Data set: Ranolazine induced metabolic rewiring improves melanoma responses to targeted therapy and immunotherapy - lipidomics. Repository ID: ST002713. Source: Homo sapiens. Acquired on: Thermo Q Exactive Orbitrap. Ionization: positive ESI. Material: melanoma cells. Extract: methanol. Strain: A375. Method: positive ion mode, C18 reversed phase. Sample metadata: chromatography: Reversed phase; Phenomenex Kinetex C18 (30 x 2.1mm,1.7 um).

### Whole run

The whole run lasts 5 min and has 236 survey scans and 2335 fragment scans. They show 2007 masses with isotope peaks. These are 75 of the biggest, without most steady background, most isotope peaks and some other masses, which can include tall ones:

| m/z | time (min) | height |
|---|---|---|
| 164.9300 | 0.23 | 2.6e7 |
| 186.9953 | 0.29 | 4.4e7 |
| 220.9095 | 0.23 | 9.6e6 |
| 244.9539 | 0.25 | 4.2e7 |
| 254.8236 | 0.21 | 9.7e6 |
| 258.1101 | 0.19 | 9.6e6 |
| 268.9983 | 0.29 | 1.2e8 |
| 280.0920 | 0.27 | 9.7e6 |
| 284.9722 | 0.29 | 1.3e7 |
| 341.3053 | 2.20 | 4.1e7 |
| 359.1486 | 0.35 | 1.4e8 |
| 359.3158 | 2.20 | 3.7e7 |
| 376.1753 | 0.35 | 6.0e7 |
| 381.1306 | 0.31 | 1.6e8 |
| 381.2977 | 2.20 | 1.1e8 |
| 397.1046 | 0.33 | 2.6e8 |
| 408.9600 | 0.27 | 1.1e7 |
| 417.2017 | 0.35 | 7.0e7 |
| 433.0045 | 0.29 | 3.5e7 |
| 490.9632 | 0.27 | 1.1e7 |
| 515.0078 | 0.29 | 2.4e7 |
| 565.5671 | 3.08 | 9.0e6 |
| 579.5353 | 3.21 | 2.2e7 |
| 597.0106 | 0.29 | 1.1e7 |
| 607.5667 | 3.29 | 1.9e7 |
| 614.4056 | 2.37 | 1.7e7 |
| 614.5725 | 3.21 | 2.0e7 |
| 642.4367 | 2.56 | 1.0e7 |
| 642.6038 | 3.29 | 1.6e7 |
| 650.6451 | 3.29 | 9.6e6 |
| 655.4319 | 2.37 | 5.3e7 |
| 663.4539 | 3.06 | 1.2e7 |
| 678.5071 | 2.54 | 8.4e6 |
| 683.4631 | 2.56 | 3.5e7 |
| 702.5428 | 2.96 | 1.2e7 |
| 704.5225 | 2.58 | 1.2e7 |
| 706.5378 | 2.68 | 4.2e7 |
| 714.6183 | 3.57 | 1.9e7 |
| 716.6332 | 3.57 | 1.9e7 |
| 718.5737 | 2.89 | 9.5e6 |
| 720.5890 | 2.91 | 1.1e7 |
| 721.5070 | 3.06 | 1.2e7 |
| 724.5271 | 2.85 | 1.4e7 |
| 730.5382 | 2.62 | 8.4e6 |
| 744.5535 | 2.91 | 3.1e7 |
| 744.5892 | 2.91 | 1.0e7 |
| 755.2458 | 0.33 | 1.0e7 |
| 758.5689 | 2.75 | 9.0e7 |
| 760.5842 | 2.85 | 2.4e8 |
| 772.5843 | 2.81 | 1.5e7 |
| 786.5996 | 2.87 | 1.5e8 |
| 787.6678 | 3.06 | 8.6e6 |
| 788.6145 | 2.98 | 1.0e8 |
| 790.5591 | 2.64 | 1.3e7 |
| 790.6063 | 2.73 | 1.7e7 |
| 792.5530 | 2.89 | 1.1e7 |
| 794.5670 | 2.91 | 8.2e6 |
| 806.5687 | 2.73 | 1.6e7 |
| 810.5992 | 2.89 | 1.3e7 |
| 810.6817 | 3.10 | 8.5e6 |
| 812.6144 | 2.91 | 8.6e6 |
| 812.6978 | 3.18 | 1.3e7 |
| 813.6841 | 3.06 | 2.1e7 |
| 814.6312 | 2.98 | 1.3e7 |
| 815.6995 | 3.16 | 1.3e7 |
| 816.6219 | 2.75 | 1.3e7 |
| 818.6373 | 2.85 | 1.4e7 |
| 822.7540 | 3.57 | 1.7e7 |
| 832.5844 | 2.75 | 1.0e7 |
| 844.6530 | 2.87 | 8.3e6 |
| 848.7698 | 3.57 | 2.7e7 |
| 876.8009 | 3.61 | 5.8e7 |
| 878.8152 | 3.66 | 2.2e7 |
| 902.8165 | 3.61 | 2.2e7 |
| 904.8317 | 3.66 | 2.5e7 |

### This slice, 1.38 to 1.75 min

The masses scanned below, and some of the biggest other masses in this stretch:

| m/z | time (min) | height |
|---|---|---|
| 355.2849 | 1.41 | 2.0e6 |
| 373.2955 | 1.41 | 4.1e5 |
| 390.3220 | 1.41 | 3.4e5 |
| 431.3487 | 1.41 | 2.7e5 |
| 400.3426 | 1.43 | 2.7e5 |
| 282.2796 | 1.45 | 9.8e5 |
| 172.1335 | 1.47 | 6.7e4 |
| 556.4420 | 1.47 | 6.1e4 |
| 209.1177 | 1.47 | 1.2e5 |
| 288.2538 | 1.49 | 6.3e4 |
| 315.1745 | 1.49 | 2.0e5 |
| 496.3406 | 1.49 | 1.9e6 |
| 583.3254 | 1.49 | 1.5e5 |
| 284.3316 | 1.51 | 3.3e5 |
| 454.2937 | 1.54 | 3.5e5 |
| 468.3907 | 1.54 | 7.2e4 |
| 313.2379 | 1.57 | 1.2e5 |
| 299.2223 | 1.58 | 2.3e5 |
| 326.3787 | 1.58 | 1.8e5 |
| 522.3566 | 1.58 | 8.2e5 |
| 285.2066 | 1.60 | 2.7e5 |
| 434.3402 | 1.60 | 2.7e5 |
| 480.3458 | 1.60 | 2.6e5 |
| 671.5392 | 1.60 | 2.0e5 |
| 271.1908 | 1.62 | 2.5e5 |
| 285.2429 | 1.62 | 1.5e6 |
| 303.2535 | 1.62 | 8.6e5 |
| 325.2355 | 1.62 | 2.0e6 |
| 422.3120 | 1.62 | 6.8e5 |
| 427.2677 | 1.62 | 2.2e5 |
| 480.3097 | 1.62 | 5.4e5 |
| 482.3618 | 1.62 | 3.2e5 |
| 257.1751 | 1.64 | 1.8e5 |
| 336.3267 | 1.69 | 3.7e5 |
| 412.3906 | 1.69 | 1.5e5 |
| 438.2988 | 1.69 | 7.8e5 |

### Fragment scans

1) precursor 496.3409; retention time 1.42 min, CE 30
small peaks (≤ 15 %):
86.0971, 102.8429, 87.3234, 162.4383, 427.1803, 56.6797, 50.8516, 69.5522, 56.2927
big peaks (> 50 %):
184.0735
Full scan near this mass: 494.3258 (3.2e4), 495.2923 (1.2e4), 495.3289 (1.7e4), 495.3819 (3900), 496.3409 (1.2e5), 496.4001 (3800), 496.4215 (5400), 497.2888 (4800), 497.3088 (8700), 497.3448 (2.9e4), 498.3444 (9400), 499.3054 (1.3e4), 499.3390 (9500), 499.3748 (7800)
Composition C24H51NO7P+; not identified further. Likely class: Glycerophospholipids.
Peak assignments:
  184.0735 = C5H15NO4P+
  86.0971 = C5H12N+

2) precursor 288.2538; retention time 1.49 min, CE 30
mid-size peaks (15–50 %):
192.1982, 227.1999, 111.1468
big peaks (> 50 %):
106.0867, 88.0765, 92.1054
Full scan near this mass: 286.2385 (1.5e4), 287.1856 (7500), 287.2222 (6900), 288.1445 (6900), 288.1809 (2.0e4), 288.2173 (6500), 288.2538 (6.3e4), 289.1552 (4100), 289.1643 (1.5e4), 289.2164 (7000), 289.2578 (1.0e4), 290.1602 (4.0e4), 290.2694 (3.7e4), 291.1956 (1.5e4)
Composition C16H34NO3+; not identified further. This scan alone may not settle the call.

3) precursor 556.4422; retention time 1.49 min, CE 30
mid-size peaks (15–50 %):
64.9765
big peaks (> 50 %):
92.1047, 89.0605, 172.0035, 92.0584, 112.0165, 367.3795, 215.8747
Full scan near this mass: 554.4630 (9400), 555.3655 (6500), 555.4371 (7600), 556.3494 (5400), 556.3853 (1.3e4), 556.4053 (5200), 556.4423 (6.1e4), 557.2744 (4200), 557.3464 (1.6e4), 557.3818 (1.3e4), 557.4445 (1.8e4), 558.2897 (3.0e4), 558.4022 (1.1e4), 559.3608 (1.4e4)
Ion formula probably C28H62NO9+.

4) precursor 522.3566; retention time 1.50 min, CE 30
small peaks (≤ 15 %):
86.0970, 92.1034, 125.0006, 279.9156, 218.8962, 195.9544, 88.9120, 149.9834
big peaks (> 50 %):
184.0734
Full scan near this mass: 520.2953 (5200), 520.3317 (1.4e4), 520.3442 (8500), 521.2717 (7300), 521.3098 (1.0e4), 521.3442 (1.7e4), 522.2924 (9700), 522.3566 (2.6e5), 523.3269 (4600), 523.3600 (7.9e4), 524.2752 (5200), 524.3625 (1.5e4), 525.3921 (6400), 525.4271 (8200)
Composition C26H53NO7P+; not identified further.
Peak assignments:
  125.0006 = C2H6O4P+
  86.0970 = C5H12N+

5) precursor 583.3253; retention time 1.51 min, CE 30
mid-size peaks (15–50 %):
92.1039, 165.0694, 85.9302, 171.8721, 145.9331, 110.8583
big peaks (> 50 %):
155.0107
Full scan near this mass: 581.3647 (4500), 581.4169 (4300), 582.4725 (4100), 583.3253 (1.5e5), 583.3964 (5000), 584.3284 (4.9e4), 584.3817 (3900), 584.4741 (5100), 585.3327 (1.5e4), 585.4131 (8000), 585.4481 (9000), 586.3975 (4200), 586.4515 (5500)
Ion formula probably C27H52O11P+. This scan alone may not settle the call. Some main peaks are unassigned, so the spectrum may be mixed.

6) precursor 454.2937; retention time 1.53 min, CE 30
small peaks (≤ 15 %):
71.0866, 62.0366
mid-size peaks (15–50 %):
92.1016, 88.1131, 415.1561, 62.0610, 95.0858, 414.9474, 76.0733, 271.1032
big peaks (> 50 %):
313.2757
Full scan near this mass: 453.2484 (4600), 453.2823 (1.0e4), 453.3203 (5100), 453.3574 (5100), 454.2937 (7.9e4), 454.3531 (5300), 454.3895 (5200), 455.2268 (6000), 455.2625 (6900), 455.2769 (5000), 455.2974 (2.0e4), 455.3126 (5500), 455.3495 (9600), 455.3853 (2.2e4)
lysophosphatidylethanolamine; LPE 16:0; C21H44NO7P; [M+H]+.
Peak assignments:
  313.2757 = C19H37O3+
  95.0858 = C7H11+
  88.1131 = C5H14N+
  71.0866 = C5H11+
  62.0610 = C2H8NO+

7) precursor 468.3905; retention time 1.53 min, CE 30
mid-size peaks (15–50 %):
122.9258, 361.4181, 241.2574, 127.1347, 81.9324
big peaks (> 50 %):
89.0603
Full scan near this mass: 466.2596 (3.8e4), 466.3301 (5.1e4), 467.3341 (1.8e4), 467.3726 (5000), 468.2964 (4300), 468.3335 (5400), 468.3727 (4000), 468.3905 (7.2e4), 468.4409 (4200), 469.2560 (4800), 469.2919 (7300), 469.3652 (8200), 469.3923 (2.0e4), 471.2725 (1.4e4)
Composition C24H54NO7+; not identified further. This scan alone may not settle the call. Some main peaks are unassigned, so the spectrum may be mixed.

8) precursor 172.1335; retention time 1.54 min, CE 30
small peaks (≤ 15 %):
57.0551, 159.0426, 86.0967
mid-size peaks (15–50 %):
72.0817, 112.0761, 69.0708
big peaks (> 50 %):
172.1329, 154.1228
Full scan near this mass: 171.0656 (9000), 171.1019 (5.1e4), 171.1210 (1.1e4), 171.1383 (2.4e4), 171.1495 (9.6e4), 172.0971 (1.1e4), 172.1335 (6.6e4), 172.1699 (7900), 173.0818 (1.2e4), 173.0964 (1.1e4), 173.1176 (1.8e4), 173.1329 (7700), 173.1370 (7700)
Composition C9H18NO2+; not identified further.
Peak assignments:
  172.1329 = precursor
  154.1228 = C9H16NO+ (H2O lost)
  112.0761 = C6H10NO+ (C3H8O lost)
  86.0967 = C5H12N+ (C4H6O2 lost)
  72.0817 = C4H10N+
  69.0708 = C5H9+

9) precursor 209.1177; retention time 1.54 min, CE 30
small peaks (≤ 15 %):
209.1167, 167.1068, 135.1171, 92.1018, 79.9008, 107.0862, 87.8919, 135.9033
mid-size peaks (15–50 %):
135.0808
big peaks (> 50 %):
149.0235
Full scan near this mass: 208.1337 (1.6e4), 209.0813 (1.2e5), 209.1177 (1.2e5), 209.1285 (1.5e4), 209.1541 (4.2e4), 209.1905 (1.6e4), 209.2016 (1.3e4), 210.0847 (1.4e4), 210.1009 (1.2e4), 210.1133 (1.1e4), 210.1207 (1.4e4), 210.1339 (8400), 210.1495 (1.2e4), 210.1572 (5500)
Composition C12H17O3+; not identified further. Some main peaks are unassigned, so the spectrum may be mixed. The spectrum may be mixed.

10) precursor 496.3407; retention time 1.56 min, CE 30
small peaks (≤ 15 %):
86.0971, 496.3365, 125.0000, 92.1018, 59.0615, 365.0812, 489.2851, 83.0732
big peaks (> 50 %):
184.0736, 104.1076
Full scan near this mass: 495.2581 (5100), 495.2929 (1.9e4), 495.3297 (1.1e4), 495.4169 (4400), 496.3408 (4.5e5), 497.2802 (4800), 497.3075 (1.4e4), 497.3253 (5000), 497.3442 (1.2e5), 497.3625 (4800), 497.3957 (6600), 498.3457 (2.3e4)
Fragments are those of a lysophosphatidylcholine. Mass fits LPC 16:0, C24H50NO7P, as [M+H]+.
Peak assignments:
  184.0736 = C5H15NO4P+
  125.0000 = C2H6O4P+
  104.1076 = C5H14NO+
  86.0971 = C5H12N+

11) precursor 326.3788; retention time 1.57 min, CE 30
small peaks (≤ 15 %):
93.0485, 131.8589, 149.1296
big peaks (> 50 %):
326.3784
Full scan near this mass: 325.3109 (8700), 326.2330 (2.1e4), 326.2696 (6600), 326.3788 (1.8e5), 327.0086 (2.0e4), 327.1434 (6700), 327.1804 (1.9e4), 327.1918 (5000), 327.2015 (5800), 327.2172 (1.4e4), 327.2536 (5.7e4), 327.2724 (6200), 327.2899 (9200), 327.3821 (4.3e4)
Ion formula probably C22H48N+.

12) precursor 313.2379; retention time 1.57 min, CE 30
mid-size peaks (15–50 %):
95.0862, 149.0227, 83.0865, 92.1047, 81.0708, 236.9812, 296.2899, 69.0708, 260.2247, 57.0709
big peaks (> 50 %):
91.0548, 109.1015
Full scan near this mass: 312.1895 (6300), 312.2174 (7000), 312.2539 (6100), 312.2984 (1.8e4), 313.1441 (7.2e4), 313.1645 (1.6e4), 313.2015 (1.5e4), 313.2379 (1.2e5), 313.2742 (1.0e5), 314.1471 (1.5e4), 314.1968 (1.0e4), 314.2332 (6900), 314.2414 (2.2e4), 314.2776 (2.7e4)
Composition C18H33O4+; not identified further.
Peak assignments:
  109.1015 = C8H13+
  95.0862 = C7H11+
  91.0548 = C7H7+
  83.0865 = C6H11+
  81.0708 = C6H9+
  69.0708 = C5H9+
  57.0709 = C4H9+

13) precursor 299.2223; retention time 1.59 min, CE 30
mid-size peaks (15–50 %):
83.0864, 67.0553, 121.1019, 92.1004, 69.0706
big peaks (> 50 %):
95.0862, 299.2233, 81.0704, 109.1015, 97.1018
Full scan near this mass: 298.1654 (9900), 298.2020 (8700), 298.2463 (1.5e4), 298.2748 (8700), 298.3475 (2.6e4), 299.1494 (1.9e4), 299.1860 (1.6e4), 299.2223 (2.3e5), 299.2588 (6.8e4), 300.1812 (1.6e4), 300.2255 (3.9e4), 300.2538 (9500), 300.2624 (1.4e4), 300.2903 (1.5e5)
Ion formula probably C17H31O4+.
Peak assignments:
  299.2233 = precursor
  121.1019 = C9H13+
  109.1015 = C8H13+
  97.1018 = C7H13+
  95.0862 = C7H11+
  83.0864 = C6H11+
  81.0704 = C6H9+
  69.0706 = C5H9+
  67.0553 = C5H7+

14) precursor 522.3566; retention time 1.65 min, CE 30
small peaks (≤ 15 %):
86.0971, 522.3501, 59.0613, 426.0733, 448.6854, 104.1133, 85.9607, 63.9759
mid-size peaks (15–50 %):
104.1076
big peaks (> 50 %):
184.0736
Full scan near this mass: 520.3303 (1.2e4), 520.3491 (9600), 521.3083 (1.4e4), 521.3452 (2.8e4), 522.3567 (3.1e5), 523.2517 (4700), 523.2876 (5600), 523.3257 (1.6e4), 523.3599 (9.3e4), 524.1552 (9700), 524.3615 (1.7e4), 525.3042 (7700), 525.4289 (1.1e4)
Level 3: LPC 18:1 | C26H52NO7P | [M+H]+. The chain is known only by its carbons and double bonds.
Peak assignments:
  184.0736 = C5H15NO4P+
  104.1076 = C5H14NO+
  86.0971 = C5H12N+

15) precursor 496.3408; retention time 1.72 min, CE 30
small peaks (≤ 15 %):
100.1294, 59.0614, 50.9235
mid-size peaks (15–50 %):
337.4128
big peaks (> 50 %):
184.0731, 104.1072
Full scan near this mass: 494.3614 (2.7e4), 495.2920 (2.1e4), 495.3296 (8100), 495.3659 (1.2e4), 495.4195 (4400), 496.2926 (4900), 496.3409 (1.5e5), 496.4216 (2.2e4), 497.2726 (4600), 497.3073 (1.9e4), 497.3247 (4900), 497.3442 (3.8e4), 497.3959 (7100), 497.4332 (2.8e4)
Lipid: LPC 16:0 (C24H50NO7P, [M+H]+).
Peak assignments:
  104.1072 = C5H14NO+

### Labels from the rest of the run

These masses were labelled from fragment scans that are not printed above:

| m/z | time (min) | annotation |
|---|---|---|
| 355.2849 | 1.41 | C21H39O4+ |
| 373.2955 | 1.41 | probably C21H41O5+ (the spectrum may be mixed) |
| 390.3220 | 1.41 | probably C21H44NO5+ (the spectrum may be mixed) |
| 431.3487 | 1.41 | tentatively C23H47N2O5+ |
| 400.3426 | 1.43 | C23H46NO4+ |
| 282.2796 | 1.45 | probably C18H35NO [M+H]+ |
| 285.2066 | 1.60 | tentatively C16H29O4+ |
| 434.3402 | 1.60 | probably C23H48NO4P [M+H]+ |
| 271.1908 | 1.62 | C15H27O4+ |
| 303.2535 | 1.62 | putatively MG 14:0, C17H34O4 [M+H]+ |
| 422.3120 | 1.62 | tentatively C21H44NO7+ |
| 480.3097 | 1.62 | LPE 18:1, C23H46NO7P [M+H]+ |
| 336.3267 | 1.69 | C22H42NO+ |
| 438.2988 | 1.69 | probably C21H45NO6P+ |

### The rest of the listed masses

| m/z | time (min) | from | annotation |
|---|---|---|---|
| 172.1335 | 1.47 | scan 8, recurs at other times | C9H18NO2+ (perhaps background, or a peak's tail) |
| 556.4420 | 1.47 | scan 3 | tentatively C28H62NO9+ |
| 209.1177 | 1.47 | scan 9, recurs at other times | probably C12H17O3+ (the spectrum may be mixed) (perhaps background, or a peak's tail) |
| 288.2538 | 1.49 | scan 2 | probably C16H34NO3+ |
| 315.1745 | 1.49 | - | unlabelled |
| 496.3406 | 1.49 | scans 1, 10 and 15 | LPC 16:0, C24H50NO7P [M+H]+ |
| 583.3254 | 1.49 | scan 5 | tentatively C27H52O11P+ (the spectrum may be mixed) |
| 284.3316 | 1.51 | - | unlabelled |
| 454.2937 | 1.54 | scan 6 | LPE 16:0, C21H44NO7P [M+H]+ |
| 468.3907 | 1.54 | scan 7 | probably C24H54NO7+ (the spectrum may be mixed) |
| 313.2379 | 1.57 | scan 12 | C18H33O4+ |
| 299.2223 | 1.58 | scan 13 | tentatively C17H31O4+ |
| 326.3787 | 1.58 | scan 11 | tentatively C22H48N+ |
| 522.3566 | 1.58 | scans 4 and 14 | LPC 18:1, C26H52NO7P [M+H]+ |
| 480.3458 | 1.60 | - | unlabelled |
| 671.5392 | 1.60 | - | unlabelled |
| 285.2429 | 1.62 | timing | probably [M+H-H2O]+ of the molecule that gives 303.2535 (putatively MG 14:0) |
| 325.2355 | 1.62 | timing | probably [M+Na]+ of the molecule that gives 303.2535 (putatively MG 14:0) |
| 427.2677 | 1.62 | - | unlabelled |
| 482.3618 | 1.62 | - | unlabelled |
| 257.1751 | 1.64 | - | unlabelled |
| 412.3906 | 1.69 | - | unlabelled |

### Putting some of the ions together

- At 1.62 min, 3 masses probably come from one molecule, putatively MG 14:0 (C17H34O4): 303.2535 [M+H]+, 325.2355 [M+Na]+ and 285.2429 [M+H-H2O]+.